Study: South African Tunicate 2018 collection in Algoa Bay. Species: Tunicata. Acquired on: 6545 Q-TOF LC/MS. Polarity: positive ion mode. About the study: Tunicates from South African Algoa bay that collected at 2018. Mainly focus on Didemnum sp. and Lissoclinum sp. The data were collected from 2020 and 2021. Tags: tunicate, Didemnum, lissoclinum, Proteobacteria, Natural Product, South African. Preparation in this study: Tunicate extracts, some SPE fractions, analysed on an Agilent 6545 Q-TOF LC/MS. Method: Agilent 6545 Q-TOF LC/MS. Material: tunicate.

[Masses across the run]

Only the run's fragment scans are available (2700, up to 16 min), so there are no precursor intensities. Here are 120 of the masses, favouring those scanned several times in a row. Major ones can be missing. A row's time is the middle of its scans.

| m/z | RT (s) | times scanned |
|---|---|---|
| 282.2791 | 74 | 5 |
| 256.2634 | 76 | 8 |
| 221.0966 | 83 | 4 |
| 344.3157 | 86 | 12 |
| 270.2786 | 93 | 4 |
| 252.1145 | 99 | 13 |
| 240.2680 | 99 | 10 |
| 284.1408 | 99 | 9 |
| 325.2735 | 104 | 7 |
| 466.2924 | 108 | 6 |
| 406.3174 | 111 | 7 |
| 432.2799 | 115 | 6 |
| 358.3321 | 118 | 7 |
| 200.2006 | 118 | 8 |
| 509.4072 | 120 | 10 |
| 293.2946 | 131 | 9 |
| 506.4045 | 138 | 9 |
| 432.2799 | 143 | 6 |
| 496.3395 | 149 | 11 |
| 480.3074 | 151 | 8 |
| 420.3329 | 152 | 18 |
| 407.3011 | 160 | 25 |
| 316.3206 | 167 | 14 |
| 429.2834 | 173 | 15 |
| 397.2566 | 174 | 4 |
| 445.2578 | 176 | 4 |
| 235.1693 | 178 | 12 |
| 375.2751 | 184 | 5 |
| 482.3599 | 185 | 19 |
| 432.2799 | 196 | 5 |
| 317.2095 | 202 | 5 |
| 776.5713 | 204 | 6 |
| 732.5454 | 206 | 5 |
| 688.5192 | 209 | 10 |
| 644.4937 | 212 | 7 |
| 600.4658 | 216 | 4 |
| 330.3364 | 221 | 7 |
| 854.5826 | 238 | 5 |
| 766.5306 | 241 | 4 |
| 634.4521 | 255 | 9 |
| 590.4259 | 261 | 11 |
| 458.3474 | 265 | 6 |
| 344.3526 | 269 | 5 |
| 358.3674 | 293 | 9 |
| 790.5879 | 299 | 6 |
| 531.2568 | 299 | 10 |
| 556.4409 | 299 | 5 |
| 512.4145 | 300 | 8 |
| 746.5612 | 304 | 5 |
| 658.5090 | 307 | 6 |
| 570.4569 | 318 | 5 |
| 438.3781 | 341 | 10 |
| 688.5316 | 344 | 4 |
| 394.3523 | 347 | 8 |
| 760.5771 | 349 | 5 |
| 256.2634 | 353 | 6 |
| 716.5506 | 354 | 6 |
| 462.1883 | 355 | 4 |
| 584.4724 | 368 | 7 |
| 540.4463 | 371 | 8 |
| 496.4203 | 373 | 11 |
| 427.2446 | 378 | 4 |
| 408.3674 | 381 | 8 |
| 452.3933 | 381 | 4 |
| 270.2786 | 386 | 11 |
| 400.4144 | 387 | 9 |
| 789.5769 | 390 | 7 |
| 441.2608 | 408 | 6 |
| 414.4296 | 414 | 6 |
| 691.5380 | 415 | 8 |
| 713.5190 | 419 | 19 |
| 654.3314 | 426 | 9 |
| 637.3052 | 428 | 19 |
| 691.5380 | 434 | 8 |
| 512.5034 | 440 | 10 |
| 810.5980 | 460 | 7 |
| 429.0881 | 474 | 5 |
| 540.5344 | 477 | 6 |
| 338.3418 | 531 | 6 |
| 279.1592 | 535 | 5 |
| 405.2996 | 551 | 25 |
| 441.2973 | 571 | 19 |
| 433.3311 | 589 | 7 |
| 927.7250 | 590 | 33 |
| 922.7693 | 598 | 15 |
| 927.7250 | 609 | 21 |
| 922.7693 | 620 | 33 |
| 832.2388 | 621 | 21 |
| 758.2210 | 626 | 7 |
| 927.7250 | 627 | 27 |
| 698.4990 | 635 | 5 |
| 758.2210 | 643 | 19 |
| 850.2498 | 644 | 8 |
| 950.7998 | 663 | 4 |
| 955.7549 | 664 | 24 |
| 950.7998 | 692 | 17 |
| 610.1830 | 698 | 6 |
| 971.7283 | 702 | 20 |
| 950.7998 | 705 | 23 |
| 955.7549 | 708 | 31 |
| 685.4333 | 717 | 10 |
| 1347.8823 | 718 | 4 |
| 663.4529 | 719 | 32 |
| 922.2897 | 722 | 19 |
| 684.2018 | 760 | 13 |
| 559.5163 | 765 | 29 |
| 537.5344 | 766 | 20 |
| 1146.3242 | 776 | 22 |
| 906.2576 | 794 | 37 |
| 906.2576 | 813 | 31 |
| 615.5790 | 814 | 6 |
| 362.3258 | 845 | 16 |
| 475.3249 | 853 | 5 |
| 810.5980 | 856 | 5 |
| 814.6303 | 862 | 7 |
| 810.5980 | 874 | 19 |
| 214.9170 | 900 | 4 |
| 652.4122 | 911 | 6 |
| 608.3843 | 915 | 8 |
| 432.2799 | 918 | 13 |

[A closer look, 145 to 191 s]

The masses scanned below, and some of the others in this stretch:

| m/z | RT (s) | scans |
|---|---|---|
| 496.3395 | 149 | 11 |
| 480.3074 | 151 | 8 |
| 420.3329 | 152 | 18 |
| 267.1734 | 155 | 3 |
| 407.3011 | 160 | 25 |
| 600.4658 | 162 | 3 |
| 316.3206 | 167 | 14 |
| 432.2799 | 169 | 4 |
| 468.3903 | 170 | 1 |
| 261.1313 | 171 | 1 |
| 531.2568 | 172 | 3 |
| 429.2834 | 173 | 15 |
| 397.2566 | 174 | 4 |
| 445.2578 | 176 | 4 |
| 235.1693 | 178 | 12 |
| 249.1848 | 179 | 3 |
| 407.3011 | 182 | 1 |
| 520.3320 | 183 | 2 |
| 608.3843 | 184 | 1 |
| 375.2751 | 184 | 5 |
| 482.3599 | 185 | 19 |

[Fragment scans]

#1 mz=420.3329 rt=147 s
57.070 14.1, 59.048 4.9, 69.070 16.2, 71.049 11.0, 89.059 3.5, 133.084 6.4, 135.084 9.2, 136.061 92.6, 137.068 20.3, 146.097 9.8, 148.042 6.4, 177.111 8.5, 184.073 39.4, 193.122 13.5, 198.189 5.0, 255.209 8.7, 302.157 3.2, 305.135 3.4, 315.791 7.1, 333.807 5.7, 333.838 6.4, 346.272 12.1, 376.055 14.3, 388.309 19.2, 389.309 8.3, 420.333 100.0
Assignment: By mass alone: 146.097 C10H12N+, 69.070 C5H9+, 59.048 C3H7O+, 57.070 C4H9+. Formula: undetermined. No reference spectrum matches.

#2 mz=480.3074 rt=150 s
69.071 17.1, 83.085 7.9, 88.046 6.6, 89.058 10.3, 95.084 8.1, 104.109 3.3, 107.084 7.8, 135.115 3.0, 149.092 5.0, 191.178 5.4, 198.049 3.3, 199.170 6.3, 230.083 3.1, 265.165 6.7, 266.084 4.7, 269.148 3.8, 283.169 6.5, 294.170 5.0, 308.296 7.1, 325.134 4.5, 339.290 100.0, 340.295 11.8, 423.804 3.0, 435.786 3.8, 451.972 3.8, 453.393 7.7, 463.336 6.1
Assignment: Level 3: LPE 18:1 | C23H46NO7P | [M+H]+. The chain is known only by its carbons and double bonds.
Annotated peaks:
83.085 = C6H11+
199.170 = C12H23O2+
308.296 = C20H38NO+
339.290 = C21H39O3+

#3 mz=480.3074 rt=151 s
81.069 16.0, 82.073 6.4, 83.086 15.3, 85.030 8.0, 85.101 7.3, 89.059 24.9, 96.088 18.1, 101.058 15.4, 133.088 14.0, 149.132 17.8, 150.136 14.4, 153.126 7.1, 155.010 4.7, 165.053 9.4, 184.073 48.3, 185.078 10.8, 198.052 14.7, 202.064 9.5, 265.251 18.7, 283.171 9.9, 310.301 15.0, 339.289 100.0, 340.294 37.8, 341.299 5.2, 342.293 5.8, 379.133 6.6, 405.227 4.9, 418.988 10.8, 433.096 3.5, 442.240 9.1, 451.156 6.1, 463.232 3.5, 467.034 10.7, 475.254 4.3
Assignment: Composition C23H47NO7P+; not identified further. Class: Glycerophospholipids.
Annotated peaks:
81.069 = C6H9+
85.101 = C6H13+
89.059 = C4H9O2+
133.088 = C9H11N+•
149.132 = C11H17+
155.010 = C3H8O5P+
198.052 = C5H13NO5P+
339.289 = C21H39O3+

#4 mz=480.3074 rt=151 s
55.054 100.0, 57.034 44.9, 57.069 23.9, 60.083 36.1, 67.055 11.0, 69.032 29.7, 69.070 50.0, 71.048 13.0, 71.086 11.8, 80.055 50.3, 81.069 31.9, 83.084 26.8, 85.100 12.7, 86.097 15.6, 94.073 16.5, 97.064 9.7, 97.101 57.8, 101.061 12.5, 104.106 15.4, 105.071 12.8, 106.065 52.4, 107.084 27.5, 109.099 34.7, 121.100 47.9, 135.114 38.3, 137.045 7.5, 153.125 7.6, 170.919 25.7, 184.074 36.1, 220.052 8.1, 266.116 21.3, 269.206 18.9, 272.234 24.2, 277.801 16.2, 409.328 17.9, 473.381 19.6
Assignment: Fragments are those of a lysophosphatidylcholine. Mass fits LPC 15:1, C23H46NO7P, as [M+H]+. The chain is known only by its carbons and double bonds.
Annotated peaks:
55.054 = C4H7+
57.034 = C3H5O+
57.069 = C4H9+
67.055 = C5H7+
69.070 = C5H9+
71.086 = C5H11+
81.069 = C6H9+
85.100 = C6H13+
86.097 = C5H12N+
97.064 = C6H9O+
97.101 = C7H13+
104.106 = C5H14NO+
106.065 = C7H8N+
266.116 = C10H21NO5P+

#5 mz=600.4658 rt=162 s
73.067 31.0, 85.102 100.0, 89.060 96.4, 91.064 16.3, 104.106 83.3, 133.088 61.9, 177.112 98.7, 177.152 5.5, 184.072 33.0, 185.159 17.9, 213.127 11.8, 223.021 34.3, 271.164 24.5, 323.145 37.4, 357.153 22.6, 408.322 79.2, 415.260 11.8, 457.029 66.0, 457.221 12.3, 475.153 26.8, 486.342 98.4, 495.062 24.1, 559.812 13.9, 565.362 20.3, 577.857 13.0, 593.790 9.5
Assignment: By mass alone: 104.106 C5H14NO+, 89.060 C4H9O2+, 85.102 C6H13+. Commonly read as 104.106 (choline), 89.060 (polyethylene glycol unit), though other structures fit. Formula: undetermined. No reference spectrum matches.

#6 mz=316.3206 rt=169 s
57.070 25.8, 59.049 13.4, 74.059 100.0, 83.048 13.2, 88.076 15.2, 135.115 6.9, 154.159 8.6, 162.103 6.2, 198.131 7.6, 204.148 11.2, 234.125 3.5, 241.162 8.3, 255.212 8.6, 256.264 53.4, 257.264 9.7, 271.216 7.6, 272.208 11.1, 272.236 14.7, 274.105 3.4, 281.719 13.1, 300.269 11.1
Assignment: Composition C19H42NO2+; not identified further.
Annotated peaks:
57.070 = C4H9+
59.049 = C3H7O+
74.059 = C3H8NO+
83.048 = C5H7O+
88.076 = C4H10NO+
154.159 = C10H20N+
256.264 = C16H34NO+ (C3H8O lost)

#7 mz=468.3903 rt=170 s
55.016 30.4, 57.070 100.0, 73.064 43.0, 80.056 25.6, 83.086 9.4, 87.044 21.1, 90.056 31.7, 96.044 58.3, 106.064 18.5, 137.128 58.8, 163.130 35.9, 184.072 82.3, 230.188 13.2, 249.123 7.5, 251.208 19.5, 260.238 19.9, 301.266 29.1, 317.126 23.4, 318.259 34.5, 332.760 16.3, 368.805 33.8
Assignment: By mass alone: 90.056 C3H8NO2+, 87.044 C4H7O2+, 83.086 C6H11+, 57.070 C4H9+. Formula: undetermined. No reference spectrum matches.

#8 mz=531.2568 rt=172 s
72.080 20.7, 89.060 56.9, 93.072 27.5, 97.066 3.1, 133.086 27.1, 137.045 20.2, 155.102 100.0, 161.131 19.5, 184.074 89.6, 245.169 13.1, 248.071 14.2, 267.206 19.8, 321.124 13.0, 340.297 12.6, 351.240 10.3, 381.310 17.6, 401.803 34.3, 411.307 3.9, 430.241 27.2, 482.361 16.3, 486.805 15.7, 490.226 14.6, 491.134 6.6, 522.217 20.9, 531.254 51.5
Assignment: By mass alone: 133.086 C6H13O3+, 89.060 C4H9O2+, 72.080 C4H10N+. Commonly read as 133.086 (polyethylene glycol unit), 89.060 (polyethylene glycol unit), though other structures fit. Formula: undetermined. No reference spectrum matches.

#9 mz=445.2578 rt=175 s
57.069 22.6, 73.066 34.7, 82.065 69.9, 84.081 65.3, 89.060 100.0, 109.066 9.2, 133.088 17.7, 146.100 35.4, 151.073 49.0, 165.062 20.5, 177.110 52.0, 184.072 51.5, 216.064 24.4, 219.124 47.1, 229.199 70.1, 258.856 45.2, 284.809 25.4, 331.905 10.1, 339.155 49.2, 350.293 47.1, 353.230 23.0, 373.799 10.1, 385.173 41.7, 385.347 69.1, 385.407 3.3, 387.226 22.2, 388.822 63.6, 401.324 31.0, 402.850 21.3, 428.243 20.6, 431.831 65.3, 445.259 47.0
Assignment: By mass alone: 109.066 C7H9O+, 89.060 C4H9O2+, 84.081 C5H10N+, 82.065 C5H8N+, 57.069 C4H9+. Commonly read as 89.060 (polyethylene glycol unit), 84.081 (lysine or pipecolate immonium), though other structures fit. Formula: undetermined. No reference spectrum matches.

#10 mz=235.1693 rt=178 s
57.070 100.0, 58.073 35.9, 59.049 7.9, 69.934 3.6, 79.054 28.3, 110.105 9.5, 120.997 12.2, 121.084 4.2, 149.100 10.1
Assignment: Composition C15H23O2+; not identified further.
Annotated peaks:
57.070 = C4H9+
59.049 = C3H7O+
79.054 = C6H7+
Possible structures for C15H22O2 [M+H]+ (probability):
3,5-Di-tert-butylsalicylaldehyde, CC(C)(C)c1cc(C=O)c(O)c(C(C)(C)C)c1: 0.10
3,5-Ditert-butyl-4-hydroxybenzaldehyde, CC(C)(C)c1cc(C=O)cc(C(C)(C)C)c1O: 0.09
none of these: 0.81

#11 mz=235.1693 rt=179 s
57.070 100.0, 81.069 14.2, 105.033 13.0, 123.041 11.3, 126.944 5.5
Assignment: C15H23O2+; most likely C15H22O2 as [M+H]+. No structure assigned.
Annotated peaks:
57.070 = C4H9+
105.033 = C7H5O+
Possible structures for C15H22O2 [M+H]+ (probability):
3,5-Ditert-butyl-4-hydroxybenzaldehyde, CC(C)(C)c1cc(C=O)cc(C(C)(C)C)c1O: 0.45
3,5-Di-tert-butylsalicylaldehyde, CC(C)(C)c1cc(C=O)c(O)c(C(C)(C)C)c1: 0.13
none of these: 0.42

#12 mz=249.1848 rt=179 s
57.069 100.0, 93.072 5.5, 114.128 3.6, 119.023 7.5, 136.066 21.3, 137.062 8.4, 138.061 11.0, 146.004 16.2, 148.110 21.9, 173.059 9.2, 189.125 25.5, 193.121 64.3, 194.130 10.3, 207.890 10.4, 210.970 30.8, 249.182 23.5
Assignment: [M+H]+ of C16H24O2; best candidate, uncertain: 3',5'-Bis(tert-butyl)-4'-hydroxyacetophenone, CC(=O)c1cc(C(C)(C)C)c(O)c(C(C)(C)C)c1.
Annotated peaks:
57.069 = C4H9+
193.121 = C12H17O2+ (C4H8 lost)
194.130 = C12H18O2+•
249.182 = C16H25O2+ (precursor)
Possible structures for C16H24O2 [M+H]+ (probability):
3',5'-Bis(tert-butyl)-4'-hydroxyacetophenone, CC(=O)c1cc(C(C)(C)C)c(O)c(C(C)(C)C)c1: 0.57
none of these: 0.43

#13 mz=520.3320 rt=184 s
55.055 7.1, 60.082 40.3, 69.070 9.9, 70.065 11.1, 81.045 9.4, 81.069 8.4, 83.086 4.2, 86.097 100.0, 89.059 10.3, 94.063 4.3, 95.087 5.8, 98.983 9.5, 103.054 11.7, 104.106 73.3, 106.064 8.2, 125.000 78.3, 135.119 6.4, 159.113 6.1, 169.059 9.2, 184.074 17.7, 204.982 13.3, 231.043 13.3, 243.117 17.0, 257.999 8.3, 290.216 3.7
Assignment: Best ion formula, uncertain: C22H50NO12+. This scan alone may not settle the call.
Annotated peaks:
69.070 = C5H9+
83.086 = C6H11+
89.059 = C4H9O2+
103.054 = C8H7+
243.117 = C19H15+

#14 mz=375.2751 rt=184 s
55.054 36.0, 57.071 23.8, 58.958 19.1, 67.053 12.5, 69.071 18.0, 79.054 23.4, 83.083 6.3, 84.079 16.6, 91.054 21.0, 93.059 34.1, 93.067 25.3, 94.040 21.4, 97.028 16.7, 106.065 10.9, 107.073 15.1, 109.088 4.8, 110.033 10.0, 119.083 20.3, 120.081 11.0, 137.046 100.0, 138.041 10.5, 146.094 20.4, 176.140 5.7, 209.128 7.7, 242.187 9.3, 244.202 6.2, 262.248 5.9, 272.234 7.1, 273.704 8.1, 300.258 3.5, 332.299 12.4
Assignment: By mass alone: 120.081 C8H10N+, 106.065 C7H8N+, 94.040 C4H4N3+, 91.054 C7H7+, 79.054 C6H7+, 55.054 C4H7+. Commonly read as 91.054 (benzyl or tropylium), though other structures fit. Formula: undetermined. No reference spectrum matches.

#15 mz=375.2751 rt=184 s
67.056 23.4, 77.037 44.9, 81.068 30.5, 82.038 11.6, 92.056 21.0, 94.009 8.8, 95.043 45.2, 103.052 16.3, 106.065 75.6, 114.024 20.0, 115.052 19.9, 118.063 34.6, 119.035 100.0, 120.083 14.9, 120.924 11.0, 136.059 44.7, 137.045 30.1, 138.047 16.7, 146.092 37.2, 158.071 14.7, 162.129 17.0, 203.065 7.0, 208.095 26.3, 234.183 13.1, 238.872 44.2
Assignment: By mass alone: 158.071 C9H8N3+, 146.092 C5H12N3O2+, 106.065 C7H8N+. Formula: undetermined. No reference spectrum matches.

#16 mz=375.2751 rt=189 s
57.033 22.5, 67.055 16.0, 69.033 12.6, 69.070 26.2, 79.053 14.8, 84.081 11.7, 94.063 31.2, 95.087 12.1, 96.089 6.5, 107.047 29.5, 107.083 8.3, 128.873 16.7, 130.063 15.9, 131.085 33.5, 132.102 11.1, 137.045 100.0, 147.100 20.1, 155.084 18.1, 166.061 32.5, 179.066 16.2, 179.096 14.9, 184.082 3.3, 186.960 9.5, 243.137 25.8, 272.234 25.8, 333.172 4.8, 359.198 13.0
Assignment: By mass alone: 132.102 C6H14NO2+, 131.085 C10H11+, 84.081 C5H10N+, 79.053 C6H7+, 69.070 C5H9+, 57.033 C3H5O+. Formula: undetermined. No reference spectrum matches.

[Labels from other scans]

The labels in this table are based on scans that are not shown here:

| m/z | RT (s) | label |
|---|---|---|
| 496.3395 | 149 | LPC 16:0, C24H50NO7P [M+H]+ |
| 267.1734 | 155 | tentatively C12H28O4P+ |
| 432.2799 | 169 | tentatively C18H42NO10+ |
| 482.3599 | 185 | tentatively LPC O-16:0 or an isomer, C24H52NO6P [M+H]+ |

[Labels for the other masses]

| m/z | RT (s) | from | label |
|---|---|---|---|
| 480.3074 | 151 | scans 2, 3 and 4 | LPE 18:1, C23H46NO7P [M+H]+ |
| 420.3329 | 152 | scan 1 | not assigned |
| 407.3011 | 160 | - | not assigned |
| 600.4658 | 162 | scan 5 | not assigned |
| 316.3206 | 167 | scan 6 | C19H42NO2+ |
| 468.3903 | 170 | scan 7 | not assigned |
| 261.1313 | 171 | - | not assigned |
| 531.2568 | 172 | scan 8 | not assigned |
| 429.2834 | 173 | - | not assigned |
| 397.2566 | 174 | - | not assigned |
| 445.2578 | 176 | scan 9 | not assigned |
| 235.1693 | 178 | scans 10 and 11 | probably C15H22O2 [M+H]+ |
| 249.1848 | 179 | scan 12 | tentatively 3',5'-Bis(tert-butyl)-4'-hydroxyacetophenone, C16H24O2 [M+H]+, usually a lab contaminant |
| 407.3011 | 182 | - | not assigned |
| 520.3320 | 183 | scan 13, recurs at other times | tentatively C22H50NO12+ (perhaps background, or a peak's tail) |
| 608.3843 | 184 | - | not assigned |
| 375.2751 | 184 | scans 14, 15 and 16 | not assigned |